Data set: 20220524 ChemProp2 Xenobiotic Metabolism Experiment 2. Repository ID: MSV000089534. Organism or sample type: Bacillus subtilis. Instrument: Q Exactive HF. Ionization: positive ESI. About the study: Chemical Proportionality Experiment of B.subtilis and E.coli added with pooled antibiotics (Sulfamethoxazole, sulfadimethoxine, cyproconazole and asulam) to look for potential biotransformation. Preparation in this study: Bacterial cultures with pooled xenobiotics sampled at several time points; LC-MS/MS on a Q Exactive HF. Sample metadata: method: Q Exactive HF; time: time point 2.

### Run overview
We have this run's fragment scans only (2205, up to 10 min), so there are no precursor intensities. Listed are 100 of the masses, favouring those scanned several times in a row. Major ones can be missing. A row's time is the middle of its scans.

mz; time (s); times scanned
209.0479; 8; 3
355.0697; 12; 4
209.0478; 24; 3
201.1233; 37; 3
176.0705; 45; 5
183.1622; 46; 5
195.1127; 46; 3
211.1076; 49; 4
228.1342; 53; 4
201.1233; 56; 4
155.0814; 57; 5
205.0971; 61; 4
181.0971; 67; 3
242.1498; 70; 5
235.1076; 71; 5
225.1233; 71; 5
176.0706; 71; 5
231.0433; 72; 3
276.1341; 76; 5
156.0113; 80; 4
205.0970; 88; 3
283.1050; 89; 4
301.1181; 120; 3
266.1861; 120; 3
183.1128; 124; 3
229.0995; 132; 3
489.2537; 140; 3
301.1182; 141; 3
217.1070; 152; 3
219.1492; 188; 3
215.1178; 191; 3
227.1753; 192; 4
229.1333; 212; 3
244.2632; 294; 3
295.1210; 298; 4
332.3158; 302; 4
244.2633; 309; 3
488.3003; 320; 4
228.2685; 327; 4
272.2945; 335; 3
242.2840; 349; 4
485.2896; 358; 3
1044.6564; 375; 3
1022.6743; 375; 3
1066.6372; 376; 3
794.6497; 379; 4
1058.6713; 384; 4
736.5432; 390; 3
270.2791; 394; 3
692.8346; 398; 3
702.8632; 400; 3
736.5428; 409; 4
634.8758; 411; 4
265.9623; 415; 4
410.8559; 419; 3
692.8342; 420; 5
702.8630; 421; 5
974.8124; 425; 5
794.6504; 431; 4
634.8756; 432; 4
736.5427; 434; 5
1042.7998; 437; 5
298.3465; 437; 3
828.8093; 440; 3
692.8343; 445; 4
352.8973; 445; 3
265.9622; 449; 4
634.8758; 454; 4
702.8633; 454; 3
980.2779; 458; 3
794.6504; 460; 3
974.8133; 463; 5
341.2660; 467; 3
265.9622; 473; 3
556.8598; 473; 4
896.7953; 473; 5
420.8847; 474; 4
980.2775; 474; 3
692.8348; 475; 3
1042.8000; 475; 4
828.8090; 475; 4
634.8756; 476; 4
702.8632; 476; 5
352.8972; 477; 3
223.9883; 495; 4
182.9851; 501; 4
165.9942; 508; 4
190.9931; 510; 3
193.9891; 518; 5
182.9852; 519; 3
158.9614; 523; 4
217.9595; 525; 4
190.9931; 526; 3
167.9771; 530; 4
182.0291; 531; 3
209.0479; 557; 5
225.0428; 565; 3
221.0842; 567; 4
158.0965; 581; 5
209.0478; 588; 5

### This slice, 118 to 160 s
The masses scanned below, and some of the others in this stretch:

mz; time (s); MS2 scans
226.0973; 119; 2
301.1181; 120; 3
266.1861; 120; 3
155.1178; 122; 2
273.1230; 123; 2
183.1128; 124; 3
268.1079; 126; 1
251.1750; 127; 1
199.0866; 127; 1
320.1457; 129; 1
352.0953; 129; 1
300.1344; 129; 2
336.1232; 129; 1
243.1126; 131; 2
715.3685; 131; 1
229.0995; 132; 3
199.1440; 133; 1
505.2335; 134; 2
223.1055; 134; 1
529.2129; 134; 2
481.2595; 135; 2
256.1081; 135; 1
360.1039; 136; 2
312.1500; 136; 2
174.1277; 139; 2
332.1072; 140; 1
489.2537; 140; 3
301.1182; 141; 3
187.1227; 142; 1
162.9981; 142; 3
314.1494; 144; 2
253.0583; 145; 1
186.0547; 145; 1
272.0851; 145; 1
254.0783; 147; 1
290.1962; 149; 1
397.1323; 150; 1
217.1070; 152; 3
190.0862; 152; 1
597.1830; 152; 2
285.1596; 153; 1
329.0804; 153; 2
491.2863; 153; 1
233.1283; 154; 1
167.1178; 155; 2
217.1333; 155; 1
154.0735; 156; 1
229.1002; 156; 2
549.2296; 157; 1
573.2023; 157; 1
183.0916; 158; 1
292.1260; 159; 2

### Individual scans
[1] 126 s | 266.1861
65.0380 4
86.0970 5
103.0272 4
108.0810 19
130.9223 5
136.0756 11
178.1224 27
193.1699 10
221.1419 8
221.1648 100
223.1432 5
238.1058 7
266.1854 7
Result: Best ion formula, uncertain: C14H24N3O2+.
Peak formulas, by exact mass: 266.1854 = C14H24N3O2+ (precursor); 221.1648 = C13H21N2O+; 193.1699 = C12H21N2+; 178.1224 = C11H16NO+; 136.0756 = C8H10NO+; 108.0810 = C7H10N+; 86.0970 = C5H12N+

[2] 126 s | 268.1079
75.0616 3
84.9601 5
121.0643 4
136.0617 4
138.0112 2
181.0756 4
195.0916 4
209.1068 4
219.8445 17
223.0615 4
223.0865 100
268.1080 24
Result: Losses from the precursor: CH3NO to 223.0865. Ranked ion formulas (unconfirmed): C15H14N3O2+, score 0.27. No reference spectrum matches.

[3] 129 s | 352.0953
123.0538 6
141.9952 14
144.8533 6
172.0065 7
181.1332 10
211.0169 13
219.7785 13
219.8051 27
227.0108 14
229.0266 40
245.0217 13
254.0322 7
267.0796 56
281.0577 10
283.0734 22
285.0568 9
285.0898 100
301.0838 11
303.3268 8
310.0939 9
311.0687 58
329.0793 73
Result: Likely iron adduct ion: FeC14H22N3O4+. A better scan would help confirm this.

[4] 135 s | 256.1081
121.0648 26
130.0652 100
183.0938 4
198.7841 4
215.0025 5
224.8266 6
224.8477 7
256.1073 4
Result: Best ion formula, uncertain: C14H14N3O2+.
Peak formulas, by exact mass: 256.1073 = C14H14N3O2+ (precursor); 130.0652 = C9H8N+; 121.0648 = C8H9O+

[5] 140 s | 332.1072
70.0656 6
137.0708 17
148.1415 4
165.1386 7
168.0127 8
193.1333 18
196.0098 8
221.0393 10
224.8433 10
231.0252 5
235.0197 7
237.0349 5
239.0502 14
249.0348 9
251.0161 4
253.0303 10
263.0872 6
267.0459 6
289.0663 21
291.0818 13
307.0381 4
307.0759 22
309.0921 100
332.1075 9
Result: Fragments with one fitting formula: 137.0708 C7H9N2O+, 70.0656 C4H8N+. Formula: undetermined. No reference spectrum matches.

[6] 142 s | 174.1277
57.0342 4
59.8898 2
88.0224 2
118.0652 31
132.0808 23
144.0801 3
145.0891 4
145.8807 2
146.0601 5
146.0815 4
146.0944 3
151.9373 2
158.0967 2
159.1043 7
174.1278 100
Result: [M+H]+ of C12H15N, probably 2,2,4-Trimethyl-1,2-dihydroquinoline, CC1=CC(C)(C)Nc2ccccc21.
Peak formulas, by exact mass: 174.1278 = C12H16N+ (precursor); 159.1043 = C11H13N+•; 158.0967 = C11H12N+; 145.0891 = C10H11N+•; 144.0801 = C10H10N+; 132.0808 = C9H10N+; 118.0652 = C8H8N+
Candidates for C12H15N [M+H]+, with the chance of each: 2,2,4-Trimethyl-1,2-dihydroquinoline, CC1=CC(C)(C)Nc2ccccc21 (0.76); none of these (0.24)

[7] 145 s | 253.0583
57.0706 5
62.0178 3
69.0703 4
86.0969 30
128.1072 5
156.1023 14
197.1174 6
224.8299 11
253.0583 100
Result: Composition C12H10N2NaO3+; not identified further. Another ion of the same compound would help confirm this.

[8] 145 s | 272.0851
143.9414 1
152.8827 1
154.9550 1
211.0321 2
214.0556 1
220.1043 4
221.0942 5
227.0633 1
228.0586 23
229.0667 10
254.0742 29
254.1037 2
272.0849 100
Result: Likely formula C14H13N3OS ([M+H]+, ion C14H14N3OS+).
Peak formulas, by exact mass: 272.0849 = C14H14N3OS+ (precursor); 254.0742 = C14H12N3S+; 229.0667 = C12H11N3S+•; 228.0586 = C12H10N3S+; 221.0942 = C14H11N3+•; 211.0321 = C12H7N2S+

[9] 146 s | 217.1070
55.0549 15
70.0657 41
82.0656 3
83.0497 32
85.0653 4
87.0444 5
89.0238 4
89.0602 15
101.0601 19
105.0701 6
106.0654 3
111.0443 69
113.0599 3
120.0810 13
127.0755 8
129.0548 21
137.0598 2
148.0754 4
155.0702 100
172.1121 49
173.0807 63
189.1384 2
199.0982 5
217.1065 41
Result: Losses from the precursor: C6H10O5 to 55.0549. Fragments with one fitting formula: 173.0807 C8H13O4+, 155.0702 C8H11O3+, 129.0548 C6H9O3+, 127.0755 C7H11O2+, 120.0810 C8H10N+, 111.0443 C6H7O2+, 101.0601 C5H9O2+, 89.0602 C4H9O2+. Formula: undetermined. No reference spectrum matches.

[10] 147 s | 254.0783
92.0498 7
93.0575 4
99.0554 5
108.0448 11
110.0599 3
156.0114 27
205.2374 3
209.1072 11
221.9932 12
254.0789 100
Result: Composition C13H13NNaO3+; not identified further. Another ion of the same compound would help confirm this.

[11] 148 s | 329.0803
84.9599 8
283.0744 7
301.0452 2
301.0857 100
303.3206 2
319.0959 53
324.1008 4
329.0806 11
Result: Best ion formula, uncertain: C21H13O4+.
Peak formulas, by exact mass: 329.0806 = C21H13O4+ (precursor); 301.0857 = C20H13O3+

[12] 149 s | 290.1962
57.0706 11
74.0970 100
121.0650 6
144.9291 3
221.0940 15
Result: Composition C14H28NO5+; not identified further. A better scan would help confirm this.
Peak formulas, by exact mass: 121.0650 = C8H9O+; 74.0970 = C4H12N+; 57.0706 = C4H9+

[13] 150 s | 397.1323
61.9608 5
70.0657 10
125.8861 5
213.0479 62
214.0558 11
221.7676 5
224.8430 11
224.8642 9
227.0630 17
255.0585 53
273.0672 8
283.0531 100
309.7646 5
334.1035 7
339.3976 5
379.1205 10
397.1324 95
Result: Likely formula C20H20N4O3S ([M+H]+, ion C20H21N4O3S+).
Peak formulas, by exact mass: 397.1324 = C20H21N4O3S+ (precursor); 283.0531 = C15H11N2O2S+; 255.0585 = C14H11N2OS+; 227.0630 = C13H11N2S+; 214.0558 = C12H10N2S+•; 213.0479 = C12H9N2S+; 70.0657 = C4H8N+

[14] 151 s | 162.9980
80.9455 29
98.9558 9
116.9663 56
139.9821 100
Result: Reads as inorganic or metal-containing ion.

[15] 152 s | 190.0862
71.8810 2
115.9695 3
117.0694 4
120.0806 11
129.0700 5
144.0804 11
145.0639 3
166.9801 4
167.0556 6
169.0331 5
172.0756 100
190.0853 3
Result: Likely formula C11H11NO2 ([M+H]+, ion C11H12NO2+).
Peak formulas, by exact mass: 190.0853 = C11H12NO2+ (precursor); 172.0756 = C11H10NO+; 144.0804 = C10H10N+; 129.0700 = C10H9+; 120.0806 = C8H10N+

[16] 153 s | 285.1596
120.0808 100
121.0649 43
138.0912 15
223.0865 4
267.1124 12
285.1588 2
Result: Tentatively 2-amino-N-[2-(4-hydroxyphenyl)ethyl]-3-phenylpropanamide, NC(Cc1ccccc1)C(=O)NCCc1ccc(O)cc1 (C17H20N2O2, [M+H]+). Likely class: Carboxylic acids and derivatives.
Peak formulas, by exact mass: 285.1588 = C17H21N2O2+ (precursor); 223.0865 = C14H11N2O+; 138.0912 = C8H12NO+; 121.0649 = C8H9O+; 120.0808 = C8H10N+
Candidates for C17H20N2O2 [M+H]+, with the chance of each: 2-amino-N-[2-(4-hydroxyphenyl)ethyl]-3-phenylpropanamide, NC(Cc1ccccc1)C(=O)NCCc1ccc(O)cc1 (0.63); none of these (0.37)

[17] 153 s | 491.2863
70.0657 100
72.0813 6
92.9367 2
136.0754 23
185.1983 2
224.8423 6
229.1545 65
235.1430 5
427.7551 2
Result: Best ion formula, uncertain: C25H39N4O6+.
Peak formulas, by exact mass: 229.1545 = C11H21N2O3+; 136.0754 = C8H10NO+; 72.0813 = C4H10N+; 70.0657 = C4H8N+

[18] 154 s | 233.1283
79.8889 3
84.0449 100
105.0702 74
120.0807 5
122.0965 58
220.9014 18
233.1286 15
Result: [M+H]+ of C13H16N2O2, probably 5-oxo-N-(2-phenylethyl)pyrrolidine-2-carboxamide, O=C1CCC(C(=O)NCCc2ccccc2)N1. Likely class: Carboxylic acids and derivatives.
Peak formulas, by exact mass: 233.1286 = C13H17N2O2+ (precursor); 122.0965 = C8H12N+ from *NCCc1ccccc1; 120.0807 = C8H10N+ from *NCCc1ccccc1; 105.0702 = C8H9+ from *CCc1ccccc1; 84.0449 = C4H6NO+ from *C1CCC(=O)N1
Candidates for C13H16N2O2 [M+H]+, with the chance of each: 5-oxo-N-(2-phenylethyl)pyrrolidine-2-carboxamide, O=C1CCC(C(=O)NCCc2ccccc2)N1 (0.75); none of these (0.25)

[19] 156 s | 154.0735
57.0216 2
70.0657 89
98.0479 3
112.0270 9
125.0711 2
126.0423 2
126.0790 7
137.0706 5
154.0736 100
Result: Losses from the precursor: C3H6 to 112.0270. Fragments with one fitting formula: 137.0706 C7H9N2O+. Formula: undetermined. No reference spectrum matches.

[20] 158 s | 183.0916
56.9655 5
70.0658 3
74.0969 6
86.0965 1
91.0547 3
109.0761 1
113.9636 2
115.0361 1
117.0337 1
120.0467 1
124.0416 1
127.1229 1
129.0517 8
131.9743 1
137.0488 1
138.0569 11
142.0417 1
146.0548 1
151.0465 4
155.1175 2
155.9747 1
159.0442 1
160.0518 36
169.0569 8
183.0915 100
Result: Best ion formula, uncertain: C12H11N2+. Another ion of the same compound would help confirm this.

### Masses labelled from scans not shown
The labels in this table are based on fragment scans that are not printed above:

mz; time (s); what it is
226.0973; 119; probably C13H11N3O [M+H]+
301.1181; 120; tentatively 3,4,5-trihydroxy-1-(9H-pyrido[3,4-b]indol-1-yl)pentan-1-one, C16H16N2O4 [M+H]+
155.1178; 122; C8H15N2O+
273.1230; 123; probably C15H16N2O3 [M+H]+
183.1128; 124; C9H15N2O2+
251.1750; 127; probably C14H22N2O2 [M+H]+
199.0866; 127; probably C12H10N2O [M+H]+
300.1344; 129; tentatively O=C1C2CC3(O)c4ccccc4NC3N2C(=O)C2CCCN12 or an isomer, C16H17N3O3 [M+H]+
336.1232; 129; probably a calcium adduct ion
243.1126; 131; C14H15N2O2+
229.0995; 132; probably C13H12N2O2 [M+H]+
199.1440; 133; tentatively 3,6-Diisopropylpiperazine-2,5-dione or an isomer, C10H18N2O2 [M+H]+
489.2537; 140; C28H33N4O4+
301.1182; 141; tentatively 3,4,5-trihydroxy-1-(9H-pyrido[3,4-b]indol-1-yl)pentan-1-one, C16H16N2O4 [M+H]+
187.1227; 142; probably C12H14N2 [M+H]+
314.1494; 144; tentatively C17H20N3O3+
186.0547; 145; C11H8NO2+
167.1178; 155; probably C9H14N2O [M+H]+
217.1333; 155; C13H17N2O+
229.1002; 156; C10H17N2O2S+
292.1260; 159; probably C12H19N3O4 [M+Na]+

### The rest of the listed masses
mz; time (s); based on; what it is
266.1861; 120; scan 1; tentatively C14H24N3O2+
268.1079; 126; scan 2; unassigned
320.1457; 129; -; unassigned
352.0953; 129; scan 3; probably an iron adduct ion
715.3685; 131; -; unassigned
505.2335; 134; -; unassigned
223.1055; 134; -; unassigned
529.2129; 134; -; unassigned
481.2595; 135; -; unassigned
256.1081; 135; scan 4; tentatively C14H14N3O2+
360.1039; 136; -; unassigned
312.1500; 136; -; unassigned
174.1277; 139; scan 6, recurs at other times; likely 2,2,4-Trimethyl-1,2-dihydroquinoline, C12H15N [M+H]+, usually a lab contaminant (perhaps background, or a peak's tail)
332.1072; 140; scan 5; unassigned
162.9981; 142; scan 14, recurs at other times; probably an inorganic or metal-containing ion (perhaps background, or a peak's tail)
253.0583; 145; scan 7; probably C12H10N2NaO3+
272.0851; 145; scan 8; probably C14H13N3OS [M+H]+
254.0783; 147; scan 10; probably C13H13NNaO3+
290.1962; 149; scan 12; probably C14H28NO5+
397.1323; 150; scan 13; probably C20H20N4O3S [M+H]+
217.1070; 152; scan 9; unassigned
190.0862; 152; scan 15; probably C11H11NO2 [M+H]+
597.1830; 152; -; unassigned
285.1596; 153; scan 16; tentatively 2-amino-N-[2-(4-hydroxyphenyl)ethyl]-3-phenylpropanamide, C17H20N2O2 [M+H]+
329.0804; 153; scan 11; tentatively C21H13O4+
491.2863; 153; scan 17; tentatively C25H39N4O6+
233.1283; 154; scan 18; likely 5-oxo-N-(2-phenylethyl)pyrrolidine-2-carboxamide, C13H16N2O2 [M+H]+
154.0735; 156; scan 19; unassigned
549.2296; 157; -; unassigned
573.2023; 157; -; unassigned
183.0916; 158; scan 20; tentatively C12H11N2+